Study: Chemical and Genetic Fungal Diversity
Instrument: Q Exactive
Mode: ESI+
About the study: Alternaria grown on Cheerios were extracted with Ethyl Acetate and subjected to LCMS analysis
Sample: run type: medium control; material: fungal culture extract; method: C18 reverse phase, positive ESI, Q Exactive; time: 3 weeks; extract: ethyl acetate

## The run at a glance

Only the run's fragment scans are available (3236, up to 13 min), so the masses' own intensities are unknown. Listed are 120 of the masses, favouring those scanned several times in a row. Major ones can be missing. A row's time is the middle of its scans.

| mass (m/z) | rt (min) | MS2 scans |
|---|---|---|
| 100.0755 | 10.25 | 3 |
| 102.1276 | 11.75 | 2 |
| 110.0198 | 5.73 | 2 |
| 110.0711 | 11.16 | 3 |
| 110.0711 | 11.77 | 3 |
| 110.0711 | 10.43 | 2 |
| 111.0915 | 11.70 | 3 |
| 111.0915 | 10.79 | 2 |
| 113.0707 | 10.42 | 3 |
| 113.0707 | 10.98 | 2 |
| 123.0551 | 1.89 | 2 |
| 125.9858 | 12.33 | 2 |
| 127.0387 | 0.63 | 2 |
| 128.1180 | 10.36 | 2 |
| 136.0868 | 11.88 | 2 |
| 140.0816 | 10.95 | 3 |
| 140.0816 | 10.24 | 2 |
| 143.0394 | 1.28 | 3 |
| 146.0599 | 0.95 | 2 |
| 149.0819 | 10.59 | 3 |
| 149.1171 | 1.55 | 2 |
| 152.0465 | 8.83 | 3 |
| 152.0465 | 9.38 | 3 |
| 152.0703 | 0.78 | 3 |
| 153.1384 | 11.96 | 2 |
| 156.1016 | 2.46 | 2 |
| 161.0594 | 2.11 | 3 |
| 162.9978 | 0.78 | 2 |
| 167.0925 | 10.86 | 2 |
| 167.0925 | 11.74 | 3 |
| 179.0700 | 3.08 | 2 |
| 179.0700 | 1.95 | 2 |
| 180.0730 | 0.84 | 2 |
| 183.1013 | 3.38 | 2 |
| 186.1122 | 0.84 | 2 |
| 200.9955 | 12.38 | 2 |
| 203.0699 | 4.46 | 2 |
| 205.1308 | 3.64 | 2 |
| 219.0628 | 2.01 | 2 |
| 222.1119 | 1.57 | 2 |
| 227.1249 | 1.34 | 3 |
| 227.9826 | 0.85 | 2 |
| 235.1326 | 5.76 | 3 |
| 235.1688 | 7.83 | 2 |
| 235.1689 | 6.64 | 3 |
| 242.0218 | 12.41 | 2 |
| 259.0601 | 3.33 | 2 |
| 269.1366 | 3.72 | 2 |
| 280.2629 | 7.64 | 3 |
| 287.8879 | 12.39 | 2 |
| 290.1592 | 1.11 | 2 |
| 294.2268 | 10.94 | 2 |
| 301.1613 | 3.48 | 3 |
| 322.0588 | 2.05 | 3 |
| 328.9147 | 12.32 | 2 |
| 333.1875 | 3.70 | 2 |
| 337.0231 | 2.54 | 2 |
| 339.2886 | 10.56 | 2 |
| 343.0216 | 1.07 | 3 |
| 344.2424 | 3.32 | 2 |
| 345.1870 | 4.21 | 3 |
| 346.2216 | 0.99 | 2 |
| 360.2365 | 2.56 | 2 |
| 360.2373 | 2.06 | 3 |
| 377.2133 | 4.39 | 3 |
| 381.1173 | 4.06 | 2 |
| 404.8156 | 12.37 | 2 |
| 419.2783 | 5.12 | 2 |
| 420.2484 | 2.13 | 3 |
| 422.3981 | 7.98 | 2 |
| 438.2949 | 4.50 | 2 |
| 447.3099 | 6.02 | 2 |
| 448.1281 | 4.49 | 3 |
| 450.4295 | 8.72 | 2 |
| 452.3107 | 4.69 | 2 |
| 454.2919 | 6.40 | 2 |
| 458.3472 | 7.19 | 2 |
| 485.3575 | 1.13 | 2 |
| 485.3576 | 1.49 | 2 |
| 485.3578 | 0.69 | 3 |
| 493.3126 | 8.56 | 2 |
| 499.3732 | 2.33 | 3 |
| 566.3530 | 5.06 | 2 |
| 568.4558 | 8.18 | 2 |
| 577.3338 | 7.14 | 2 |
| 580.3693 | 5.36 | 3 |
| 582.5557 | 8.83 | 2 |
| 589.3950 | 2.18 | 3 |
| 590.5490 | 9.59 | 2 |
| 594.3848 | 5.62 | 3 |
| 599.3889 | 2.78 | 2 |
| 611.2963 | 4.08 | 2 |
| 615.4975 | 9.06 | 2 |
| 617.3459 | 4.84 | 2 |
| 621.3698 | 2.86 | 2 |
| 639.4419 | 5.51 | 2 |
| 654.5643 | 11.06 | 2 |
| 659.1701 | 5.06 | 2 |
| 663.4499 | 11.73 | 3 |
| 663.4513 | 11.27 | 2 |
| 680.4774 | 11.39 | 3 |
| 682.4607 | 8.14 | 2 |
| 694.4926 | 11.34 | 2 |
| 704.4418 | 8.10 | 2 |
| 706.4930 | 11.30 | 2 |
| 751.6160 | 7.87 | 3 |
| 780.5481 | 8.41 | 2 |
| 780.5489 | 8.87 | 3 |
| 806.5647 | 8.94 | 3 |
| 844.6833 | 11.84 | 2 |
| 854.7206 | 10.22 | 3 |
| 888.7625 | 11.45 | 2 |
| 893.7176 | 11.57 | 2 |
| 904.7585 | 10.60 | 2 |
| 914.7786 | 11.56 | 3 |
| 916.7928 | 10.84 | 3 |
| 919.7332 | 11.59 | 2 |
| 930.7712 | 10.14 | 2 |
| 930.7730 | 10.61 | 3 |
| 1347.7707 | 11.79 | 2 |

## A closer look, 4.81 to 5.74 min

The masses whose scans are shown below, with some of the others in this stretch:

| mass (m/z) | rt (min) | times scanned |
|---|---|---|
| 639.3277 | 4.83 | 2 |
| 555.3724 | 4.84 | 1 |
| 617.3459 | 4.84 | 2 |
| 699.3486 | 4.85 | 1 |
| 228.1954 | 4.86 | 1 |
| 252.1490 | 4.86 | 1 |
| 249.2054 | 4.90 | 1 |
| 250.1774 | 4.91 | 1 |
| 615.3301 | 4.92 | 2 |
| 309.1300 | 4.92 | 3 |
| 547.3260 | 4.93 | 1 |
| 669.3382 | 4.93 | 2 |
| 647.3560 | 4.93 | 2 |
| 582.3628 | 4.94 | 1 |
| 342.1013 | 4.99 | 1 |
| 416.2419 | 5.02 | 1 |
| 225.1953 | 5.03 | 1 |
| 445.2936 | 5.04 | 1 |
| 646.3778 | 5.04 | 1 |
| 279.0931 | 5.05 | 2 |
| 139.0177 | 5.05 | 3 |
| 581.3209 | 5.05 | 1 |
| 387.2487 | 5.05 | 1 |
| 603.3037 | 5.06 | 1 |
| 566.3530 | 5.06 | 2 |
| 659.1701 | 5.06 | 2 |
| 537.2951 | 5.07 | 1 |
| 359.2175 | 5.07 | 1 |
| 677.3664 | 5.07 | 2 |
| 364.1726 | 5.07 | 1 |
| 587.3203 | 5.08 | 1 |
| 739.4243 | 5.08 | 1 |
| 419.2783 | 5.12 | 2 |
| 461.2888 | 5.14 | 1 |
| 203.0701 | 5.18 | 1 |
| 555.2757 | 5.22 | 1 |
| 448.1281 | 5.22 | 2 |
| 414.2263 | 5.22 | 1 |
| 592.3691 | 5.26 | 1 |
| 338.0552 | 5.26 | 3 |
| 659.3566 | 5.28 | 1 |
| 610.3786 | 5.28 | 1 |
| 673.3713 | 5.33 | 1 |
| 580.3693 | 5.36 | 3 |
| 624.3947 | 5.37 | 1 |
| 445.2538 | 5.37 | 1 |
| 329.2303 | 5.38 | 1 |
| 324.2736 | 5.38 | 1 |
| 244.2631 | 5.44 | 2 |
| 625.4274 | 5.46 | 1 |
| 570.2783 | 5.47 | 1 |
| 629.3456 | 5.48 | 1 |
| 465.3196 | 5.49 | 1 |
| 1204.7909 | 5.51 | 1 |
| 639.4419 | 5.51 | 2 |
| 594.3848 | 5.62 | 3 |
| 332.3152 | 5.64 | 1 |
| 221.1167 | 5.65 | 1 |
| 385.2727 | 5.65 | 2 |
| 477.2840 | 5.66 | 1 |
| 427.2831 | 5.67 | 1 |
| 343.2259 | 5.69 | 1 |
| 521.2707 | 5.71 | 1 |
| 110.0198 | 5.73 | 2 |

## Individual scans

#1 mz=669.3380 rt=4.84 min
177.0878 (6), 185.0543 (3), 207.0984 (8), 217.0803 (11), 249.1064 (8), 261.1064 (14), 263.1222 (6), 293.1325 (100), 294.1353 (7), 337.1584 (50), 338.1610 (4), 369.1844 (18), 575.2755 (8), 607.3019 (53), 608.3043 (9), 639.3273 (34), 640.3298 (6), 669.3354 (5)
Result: Tentative composition C24H46N12NaO9+. Estimated probability 0.68.
Fragment ions: 217.0803 = C7H10N6NaO+; 249.1064 = C8H14N6NaO2+; 261.1064 = C9H14N6NaO2+; 263.1222 = C9H16N6NaO2+; 607.3019 = C22H40N12NaO7+ loss of C2H6O2; 639.3273 = C23H44N12NaO8+ loss of CH2O; 669.3354 = C24H46N12NaO9+ (precursor)
Chance of each structure for C24H46N12O9 [M+Na]+: COCN(COC)c1nc(NCOCNc2nc(N(COC)COC)nc(N(COC)COC)n2)nc(N(COC)COC)n1 18%; something else 82%

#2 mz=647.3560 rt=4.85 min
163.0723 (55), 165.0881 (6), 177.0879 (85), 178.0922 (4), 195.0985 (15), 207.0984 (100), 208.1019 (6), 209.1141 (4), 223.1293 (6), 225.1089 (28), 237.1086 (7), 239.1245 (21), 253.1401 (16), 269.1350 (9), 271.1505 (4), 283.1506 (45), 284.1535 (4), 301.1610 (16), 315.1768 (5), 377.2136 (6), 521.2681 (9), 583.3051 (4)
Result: Tentative composition C24H47N12O9+. Estimated probability 0.54.
Fragment ions: 163.0723 = C6H7N6+; 165.0881 = C6H9N6+; 177.0879 = C7H9N6+; 195.0985 = C7H11N6O+; 207.0984 = C8H11N6O+; 225.1089 = C8H13N6O2+; 239.1245 = C9H15N6O2+; 253.1401 = C10H17N6O2+; 269.1350 = C10H17N6O3+; 283.1506 = C11H19N6O3+; 521.2681 = C19H37N8O9+; 583.3051 = C22H39N12O7+
Chance of each structure for C24H46N12O9 [M+H]+: COCN(COC)c1nc(NCOCNc2nc(N(COC)COC)nc(N(COC)COC)n2)nc(N(COC)COC)n1 33%; something else 67%

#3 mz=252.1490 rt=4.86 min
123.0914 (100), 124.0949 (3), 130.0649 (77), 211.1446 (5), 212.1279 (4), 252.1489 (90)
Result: C16H18N3+; most likely C16H17N3 as [M+H]+. No structure assigned. Estimated probability 0.97. Class: Indoles and derivatives.
Fragment ions: 123.0914 = C7H11N2+; 130.0649 = C9H8N+; 252.1489 = C16H18N3+ (precursor)

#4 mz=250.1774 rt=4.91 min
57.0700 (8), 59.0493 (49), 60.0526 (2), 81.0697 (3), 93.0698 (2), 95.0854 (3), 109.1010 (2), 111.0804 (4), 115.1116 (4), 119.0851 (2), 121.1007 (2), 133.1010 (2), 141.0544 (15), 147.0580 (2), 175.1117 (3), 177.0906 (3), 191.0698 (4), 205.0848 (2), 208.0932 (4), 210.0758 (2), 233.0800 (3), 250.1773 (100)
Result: The ion is C13H25NNaO2+. This ion alone may not settle the call. Estimated probability 0.98.
Fragment ions: 57.0700 = C4H9+; 59.0493 = C3H7O+; 81.0697 = C6H9+; 93.0698 = C7H9+; 95.0854 = C7H11+; 111.0804 = C7H11O+; 115.1116 = C7H15O+; 119.0851 = C9H11+; 250.1773 = C13H25NNaO2+ (precursor)

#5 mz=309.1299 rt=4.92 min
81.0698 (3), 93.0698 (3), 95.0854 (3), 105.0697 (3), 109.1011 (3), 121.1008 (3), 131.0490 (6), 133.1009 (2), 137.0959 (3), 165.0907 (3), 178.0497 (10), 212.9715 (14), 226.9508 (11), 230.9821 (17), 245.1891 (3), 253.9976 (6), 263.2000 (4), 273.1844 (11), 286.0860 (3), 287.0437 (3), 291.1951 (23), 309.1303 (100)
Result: Tentative composition C14H22NaO6+. A better scan would help confirm this.

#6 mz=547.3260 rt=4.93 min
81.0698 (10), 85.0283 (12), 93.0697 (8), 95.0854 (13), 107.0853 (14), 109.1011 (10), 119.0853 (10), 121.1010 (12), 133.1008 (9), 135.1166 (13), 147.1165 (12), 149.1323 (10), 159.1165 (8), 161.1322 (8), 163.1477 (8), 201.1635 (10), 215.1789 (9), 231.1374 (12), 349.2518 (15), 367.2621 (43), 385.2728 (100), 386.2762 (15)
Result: C31H47O8+; most likely C31H46O8 as [M+H]+. No structure assigned. Estimated probability 0.85.
Fragment ions: 81.0698 = C6H9+; 85.0283 = C4H5O2+; 93.0697 = C7H9+; 95.0854 = C7H11+; 107.0853 = C8H11+; 109.1011 = C8H13+; 119.0853 = C9H11+; 121.1010 = C9H13+; 133.1008 = C10H13+; 135.1166 = C10H15+; 147.1165 = C11H15+; 149.1323 = C11H17+; 159.1165 = C12H15+; 161.1322 = C12H17+; 163.1477 = C12H19+; 201.1635 = C15H21+; 215.1789 = C16H23+; 231.1374 = C15H19O2+; 349.2518 = C25H33O+; 367.2621 = C25H35O2+; 385.2728 = C25H37O3+

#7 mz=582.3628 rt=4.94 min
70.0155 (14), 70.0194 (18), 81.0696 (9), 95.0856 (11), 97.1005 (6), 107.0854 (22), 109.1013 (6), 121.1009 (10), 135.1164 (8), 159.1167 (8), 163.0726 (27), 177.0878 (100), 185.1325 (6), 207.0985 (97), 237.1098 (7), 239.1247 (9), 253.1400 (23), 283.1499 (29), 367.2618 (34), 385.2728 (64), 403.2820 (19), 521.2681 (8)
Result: The ion is C31H52NO9+. A better scan would help confirm this. Much of the strong signal is not assigned to this ion.

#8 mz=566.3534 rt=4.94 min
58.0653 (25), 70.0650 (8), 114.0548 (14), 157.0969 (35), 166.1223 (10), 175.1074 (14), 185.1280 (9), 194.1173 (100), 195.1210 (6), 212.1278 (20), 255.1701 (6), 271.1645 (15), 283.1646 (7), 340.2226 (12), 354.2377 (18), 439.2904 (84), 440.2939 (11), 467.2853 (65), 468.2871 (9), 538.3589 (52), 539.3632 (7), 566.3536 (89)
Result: [M+H]+ of C28H47N5O7; a weak lead is CCC1OC(=O)CCNC(=O)C(C)N(C)C(=O)C(C(C)C)N(C)C(=O)C(C(C)CC)NC(=O)C2CCCN2C1=O or something close to it. Estimated probability 0.52. Class: Peptidomimetics.
Fragment ions: 58.0653 = C3H8N+; 70.0650 = C4H8N+; 114.0548 = C5H8NO2+; 157.0969 = C7H13N2O2+; 166.1223 = C10H16NO+; 175.1074 = C7H15N2O3+; 185.1280 = C9H17N2O2+; 194.1173 = C11H16NO2+; 212.1278 = C11H18NO3+; 255.1701 = C13H23N2O3+; 271.1645 = C13H23N2O4+; 283.1646 = C14H23N2O4+; 340.2226 = C17H30N3O4+; 354.2377 = C18H32N3O4+; 439.2904 = C22H39N4O5+; 467.2853 = C23H39N4O6+ loss of C5H9NO; 538.3589 = C27H48N5O6+ loss of CO; 566.3536 = C28H48N5O7+ (precursor)

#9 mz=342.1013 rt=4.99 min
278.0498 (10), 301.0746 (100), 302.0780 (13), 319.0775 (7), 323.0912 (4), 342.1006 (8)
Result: Ranked ion formulas (unconfirmed): C17H22Cl2NO2+, score 0.37.

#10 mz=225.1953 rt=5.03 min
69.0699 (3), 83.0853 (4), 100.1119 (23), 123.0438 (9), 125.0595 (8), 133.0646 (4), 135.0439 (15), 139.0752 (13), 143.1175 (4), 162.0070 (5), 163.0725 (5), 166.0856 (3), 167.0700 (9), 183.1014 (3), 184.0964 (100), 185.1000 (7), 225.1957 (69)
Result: Tentative composition C13H25N2O+. Much of the strong signal is not assigned to this ion.

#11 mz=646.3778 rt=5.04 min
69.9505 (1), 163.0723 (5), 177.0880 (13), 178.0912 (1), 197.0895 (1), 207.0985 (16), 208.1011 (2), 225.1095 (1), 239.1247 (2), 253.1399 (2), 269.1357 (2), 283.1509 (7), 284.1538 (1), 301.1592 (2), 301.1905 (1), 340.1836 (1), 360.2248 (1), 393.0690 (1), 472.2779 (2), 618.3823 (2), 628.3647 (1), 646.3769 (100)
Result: Tentative composition C31H53N5NaO8+. A better scan would help confirm this. Estimated probability 0.78.
Fragment ions: 163.0723 = C8H12NaO2+; 177.0880 = C9H14NaO2+; 197.0895 = C7H14N2NaO3+; 207.0985 = C10H16NaO3+; 225.1095 = C10H18NaO4+; 239.1247 = C11H20NaO4+; 269.1357 = C12H22NaO5+; 283.1509 = C13H24NaO5+; 301.1905 = C18H25N2O2+; 340.1836 = C14H27N3NaO5+; 472.2779 = C24H39N3NaO5+; 618.3823 = C30H53N5NaO7+ loss of CO; 628.3647 = C31H51N5NaO7+ loss of H2O; 646.3769 = C31H53N5NaO8+ (precursor)

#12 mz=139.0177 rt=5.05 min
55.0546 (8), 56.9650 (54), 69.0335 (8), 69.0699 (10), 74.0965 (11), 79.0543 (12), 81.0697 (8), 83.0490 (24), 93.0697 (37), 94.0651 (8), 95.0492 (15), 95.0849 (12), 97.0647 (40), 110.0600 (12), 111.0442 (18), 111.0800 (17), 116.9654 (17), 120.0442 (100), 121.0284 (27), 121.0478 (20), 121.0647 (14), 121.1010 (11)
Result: Probably not a sample metabolite as such: calcium adduct ion, CaC4H7N2O+. A better scan would help confirm this. Estimated probability 0.77.

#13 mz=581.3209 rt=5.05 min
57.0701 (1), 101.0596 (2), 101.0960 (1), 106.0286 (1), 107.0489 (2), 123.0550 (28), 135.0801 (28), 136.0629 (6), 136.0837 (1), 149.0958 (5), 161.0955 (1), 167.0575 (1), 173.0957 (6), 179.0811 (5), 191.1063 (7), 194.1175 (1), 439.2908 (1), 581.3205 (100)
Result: C33H45N2O7+; most likely C33H45N2O7 as [M]+. No structure assigned. Estimated probability 0.74. Class: Benzene and substituted derivatives.
Fragment ions: 57.0701 = C4H9+; 101.0596 = C5H9O2+; 101.0960 = C6H13O+; 106.0286 = C6H4NO+; 107.0489 = C7H7O+; 123.0550 = C6H7N2O+; 135.0801 = C9H11O+; 136.0629 = C7H8N2O+•; 149.0958 = C10H13O+; 173.0957 = C12H13O+; 179.0811 = C9H11N2O2+; 191.1063 = C12H15O2+; 581.3205 = C33H45N2O7+ (precursor)

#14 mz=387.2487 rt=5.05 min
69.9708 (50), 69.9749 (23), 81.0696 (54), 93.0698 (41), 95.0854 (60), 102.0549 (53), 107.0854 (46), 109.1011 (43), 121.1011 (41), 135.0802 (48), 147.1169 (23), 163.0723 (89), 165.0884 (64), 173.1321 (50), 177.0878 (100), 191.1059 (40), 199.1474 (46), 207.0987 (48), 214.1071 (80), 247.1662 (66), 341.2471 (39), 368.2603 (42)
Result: Low-mass fragments fit 173.1321 C13H17+, 147.1169 C11H15+, 135.0802 C9H11O+, 121.1011 C9H13+, 109.1011 C8H13+, 107.0854 C8H11+, 102.0549 C4H8NO2+, 95.0854 C7H11+, 93.0698 C7H9+, 81.0696 C6H9+.

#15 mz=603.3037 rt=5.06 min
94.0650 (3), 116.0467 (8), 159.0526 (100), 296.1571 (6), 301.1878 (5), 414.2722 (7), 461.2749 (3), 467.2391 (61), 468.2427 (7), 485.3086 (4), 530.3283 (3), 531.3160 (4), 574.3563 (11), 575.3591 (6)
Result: Tentative composition C33H44N2NaO7+. This ion alone may not settle the call. Estimated probability 0.73.
Fragment ions: 116.0467 = C6H7NNa+; 159.0526 = C7H8N2NaO+; 301.1878 = C16H26N2NaO2+; 467.2391 = C26H36NaO6+

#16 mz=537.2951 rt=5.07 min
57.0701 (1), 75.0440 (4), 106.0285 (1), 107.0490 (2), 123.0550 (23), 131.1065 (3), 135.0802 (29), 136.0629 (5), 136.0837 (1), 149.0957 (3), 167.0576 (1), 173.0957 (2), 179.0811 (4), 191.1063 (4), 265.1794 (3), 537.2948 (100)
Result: Tentative composition C31H41N2O6+. Estimated probability 0.58.
Fragment ions: 75.0440 = C3H7O2+; 107.0490 = C7H7O+; 123.0550 = C6H7N2O+; 131.1065 = C7H15O2+; 135.0802 = C9H11O+; 136.0629 = C7H8N2O+•; 149.0957 = C10H13O+; 173.0957 = C12H13O+; 179.0811 = C9H11N2O2+; 191.1063 = C12H15O2+; 265.1794 = C16H25O3+; 537.2948 = C31H41N2O6+ (precursor)

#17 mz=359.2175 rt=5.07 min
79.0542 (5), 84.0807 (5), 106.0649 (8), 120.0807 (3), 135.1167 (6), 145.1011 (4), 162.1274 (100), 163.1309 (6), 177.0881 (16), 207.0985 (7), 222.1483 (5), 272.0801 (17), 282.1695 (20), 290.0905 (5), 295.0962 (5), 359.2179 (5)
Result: Tentative composition C17H31N2O6+. A better scan would help confirm this. Estimated probability 0.73.
Fragment ions: 79.0542 = C6H7+; 84.0807 = C5H10N+; 106.0649 = C7H8N+; 135.1167 = C10H15+; 162.1274 = C11H16N+; 222.1483 = C13H20NO2+; 282.1695 = C15H24NO4+ loss of C2H7NO2; 359.2179 = C17H31N2O6+ (precursor)

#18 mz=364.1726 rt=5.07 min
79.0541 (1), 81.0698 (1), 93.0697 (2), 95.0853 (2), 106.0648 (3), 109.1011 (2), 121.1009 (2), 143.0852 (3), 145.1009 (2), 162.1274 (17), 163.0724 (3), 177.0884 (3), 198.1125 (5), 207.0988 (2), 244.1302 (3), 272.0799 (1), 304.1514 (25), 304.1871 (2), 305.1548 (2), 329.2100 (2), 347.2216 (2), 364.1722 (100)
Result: Tentative composition C17H27NNaO6+. Estimated probability 0.82.
Fragment ions: 79.0541 = C6H7+; 81.0698 = C6H9+; 93.0697 = C7H9+; 95.0853 = C7H11+; 106.0648 = C7H8N+; 109.1011 = C8H13+; 121.1009 = C9H13+; 143.0852 = C11H11+; 145.1009 = C11H13+; 162.1274 = C11H16N+; 163.0724 = C8H12NaO2+; 177.0884 = C9H14NaO2+; 198.1125 = C10H16NO3+; 207.0988 = C10H16NaO3+; 244.1302 = C13H19NNaO2+; 304.1514 = C15H23NNaO4+ loss of C2H4O2; 364.1722 = C17H27NNaO6+ (precursor)

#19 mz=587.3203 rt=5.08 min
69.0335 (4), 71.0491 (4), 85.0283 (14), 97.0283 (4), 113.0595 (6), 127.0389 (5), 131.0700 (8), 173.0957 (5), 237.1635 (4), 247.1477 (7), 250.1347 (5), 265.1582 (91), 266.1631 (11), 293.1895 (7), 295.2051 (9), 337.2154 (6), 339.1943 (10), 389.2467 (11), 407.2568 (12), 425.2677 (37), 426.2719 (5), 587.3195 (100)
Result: The ion is C33H47O9+. Estimated probability 0.98.
Fragment ions: 69.0335 = C4H5O+; 71.0491 = C4H7O+; 85.0283 = C4H5O2+; 97.0283 = C5H5O2+; 113.0595 = C6H9O2+; 127.0389 = C6H7O3+; 131.0700 = C6H11O3+; 173.0957 = C12H13O+; 237.1635 = C18H21+; 247.1477 = C19H19+; 265.1582 = C19H21O+; 293.1895 = C21H25O+; 295.2051 = C21H27O+; 337.2154 = C23H29O2+; 339.1943 = C22H27O3+; 389.2467 = C27H33O2+; 407.2568 = C27H35O3+; 425.2677 = C27H37O4+; 587.3195 = C33H47O9+ (precursor)

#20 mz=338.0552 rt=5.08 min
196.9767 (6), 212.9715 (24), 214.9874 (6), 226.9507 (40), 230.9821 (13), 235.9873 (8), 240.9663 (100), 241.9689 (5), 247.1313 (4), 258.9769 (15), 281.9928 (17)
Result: Reads as inorganic or metal-containing ion. Estimated probability 0.80.

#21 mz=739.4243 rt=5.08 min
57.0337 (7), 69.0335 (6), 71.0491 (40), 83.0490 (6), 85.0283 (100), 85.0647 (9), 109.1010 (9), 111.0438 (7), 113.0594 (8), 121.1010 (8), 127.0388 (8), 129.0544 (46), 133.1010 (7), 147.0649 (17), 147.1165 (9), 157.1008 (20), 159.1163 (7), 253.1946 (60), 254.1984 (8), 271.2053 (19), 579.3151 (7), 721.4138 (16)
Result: [M+H]+ of C39H62O13; a weak lead is CC1OC(OC2C(OC3CCC4(C)C(=CCC5C4CCC4(C)C5CC5OC6(CCC(CO)CO6)C(C)C54)C3)OC(CO)C(O)C2O)C(O)C(O)C1O or something close to it. Estimated probability 0.52. Class: Steroids and steroid derivatives.
Fragment ions: 57.0337 = C3H5O+; 69.0335 = C4H5O+; 71.0491 = C4H7O+; 83.0490 = C5H7O+; 85.0283 = C4H5O2+; 85.0647 = C5H9O+; 109.1010 = C8H13+; 111.0438 = C6H7O2+; 113.0594 = C6H9O2+; 121.1010 = C9H13+; 127.0388 = C6H7O3+; 129.0544 = C6H9O3+; 133.1010 = C10H13+; 147.0649 = C6H11O4+; 147.1165 = C11H15+; 157.1008 = C12H13+; 159.1163 = C12H15+; 253.1946 = C19H25+; 271.2053 = C19H27O+; 579.3151 = C31H47O10+; 721.4138 = C39H61O12+ loss of H2O

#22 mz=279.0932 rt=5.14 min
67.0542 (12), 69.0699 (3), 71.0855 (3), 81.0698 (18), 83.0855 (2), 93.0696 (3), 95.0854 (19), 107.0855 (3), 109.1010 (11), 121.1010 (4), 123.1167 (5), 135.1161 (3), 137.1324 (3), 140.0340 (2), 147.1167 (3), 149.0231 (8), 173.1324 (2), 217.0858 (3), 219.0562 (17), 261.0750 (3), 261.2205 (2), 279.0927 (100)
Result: The ion is C18H16OP+.

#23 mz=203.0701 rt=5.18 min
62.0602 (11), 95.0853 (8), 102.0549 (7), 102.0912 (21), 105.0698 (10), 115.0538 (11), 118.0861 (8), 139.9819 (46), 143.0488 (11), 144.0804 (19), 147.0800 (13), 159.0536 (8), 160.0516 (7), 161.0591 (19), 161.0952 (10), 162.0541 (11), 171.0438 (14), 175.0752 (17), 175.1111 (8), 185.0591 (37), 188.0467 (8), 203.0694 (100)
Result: The ion is C12H11O3+. May be an in-source fragment.

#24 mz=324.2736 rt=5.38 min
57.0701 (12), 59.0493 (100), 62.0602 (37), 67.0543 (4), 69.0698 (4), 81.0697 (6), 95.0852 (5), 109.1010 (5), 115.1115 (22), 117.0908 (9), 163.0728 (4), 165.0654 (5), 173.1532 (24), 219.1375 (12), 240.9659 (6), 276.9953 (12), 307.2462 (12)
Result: The ion is C16H38NO5+. Estimated probability 0.99. Class: Organooxygen compounds.
Fragment ions: 57.0701 = C4H9+; 59.0493 = C3H7O+; 81.0697 = C6H9+; 95.0852 = C7H11+; 109.1010 = C8H13+; 115.1115 = C7H15O+; 117.0908 = C6H13O2+; 173.1532 = C10H21O2+

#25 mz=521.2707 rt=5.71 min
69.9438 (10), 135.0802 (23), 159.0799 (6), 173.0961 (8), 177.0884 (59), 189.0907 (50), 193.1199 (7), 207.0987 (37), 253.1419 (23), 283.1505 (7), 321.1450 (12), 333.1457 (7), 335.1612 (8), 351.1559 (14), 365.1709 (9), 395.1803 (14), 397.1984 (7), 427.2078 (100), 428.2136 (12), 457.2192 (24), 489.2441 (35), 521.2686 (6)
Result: Mass differences fit CH4O to 489.2441. Low-mass fragments fit 135.0802 C9H11O+.

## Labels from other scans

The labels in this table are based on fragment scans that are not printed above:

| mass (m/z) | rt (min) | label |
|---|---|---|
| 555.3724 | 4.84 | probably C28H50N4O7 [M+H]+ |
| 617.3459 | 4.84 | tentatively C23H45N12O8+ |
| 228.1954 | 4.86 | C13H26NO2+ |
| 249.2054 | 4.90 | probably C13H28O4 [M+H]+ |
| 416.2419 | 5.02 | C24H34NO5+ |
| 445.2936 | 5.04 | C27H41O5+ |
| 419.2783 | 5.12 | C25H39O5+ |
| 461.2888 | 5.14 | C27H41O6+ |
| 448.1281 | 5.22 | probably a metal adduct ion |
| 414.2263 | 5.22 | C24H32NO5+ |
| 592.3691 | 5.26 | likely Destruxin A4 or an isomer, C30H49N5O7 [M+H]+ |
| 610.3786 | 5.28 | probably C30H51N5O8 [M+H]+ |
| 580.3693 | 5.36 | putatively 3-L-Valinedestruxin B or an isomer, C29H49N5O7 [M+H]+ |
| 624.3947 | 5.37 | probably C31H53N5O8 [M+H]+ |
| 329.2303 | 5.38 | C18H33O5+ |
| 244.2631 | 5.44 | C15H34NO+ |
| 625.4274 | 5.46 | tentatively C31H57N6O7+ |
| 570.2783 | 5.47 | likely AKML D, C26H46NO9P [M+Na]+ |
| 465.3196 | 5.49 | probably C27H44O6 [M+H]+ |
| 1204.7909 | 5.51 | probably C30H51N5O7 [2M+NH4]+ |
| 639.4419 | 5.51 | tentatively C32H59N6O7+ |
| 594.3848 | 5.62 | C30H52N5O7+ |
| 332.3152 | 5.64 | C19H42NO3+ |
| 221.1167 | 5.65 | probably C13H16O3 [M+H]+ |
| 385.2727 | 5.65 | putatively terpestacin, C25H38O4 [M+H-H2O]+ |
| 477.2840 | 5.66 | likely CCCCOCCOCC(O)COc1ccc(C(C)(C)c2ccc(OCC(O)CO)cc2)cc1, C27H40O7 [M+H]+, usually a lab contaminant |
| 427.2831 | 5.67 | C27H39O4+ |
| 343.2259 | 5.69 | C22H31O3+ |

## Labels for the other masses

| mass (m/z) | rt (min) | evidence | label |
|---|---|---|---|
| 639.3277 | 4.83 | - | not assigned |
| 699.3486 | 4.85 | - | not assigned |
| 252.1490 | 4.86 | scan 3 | probably C16H17N3 [M+H]+ |
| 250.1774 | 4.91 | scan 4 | probably C13H25NNaO2+ |
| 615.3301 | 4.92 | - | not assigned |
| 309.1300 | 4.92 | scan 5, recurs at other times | tentatively C14H22NaO6+ (perhaps background, or a peak's tail) |
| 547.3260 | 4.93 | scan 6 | probably C31H46O8 [M+H]+ |
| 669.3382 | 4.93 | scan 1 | tentatively C24H46N12NaO9+ |
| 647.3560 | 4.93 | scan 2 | tentatively C24H47N12O9+ |
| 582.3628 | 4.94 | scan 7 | probably C31H52NO9+ (the spectrum may be mixed) |
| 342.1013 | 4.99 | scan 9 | not assigned |
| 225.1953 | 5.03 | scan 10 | tentatively C13H25N2O+ (the spectrum may be mixed) |
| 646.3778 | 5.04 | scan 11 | tentatively C31H53N5NaO8+ |
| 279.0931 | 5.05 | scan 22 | probably C18H16OP+ |
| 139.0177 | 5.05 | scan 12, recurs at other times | probably a calcium adduct ion (perhaps background, or a peak's tail) |
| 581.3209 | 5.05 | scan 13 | probably C33H45N2O7 [M]+ |
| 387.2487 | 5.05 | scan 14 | not assigned |
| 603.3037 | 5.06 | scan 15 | tentatively C33H44N2NaO7+ |
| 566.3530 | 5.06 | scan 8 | tentatively CCC1OC(=O)CCNC(=O)C(C)N(C)C(=O)C(C(C)C)N(C)C(=O)C(C(C)CC)NC(=O)C2CCCN2C1=O or an isomer, C28H47N5O7 [M+H]+ |
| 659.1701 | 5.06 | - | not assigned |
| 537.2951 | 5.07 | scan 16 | tentatively C31H41N2O6+ |
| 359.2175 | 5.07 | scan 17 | tentatively C17H31N2O6+ |
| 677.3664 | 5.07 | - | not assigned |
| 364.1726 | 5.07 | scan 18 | tentatively C17H27NNaO6+ |
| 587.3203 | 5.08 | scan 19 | C33H47O9+ |
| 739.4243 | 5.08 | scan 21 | tentatively CC1OC(OC2C(OC3CCC4(C)C(=CCC5C4CCC4(C)C5CC5OC6(CCC(CO)CO6)C(C)C54)C3)OC(CO)C(O)C2O)C(O)C(O)C1O or an isomer, C39H62O13 [M+H]+ |
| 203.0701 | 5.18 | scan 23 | probably C12H11O3+ |
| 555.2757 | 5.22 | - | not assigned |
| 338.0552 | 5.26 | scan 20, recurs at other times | probably an inorganic or metal-containing ion (perhaps background, or a peak's tail) |
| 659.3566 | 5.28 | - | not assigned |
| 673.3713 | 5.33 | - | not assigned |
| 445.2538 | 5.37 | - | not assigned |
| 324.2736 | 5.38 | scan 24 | C16H38NO5+ |
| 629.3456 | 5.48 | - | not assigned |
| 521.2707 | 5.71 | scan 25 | not assigned |
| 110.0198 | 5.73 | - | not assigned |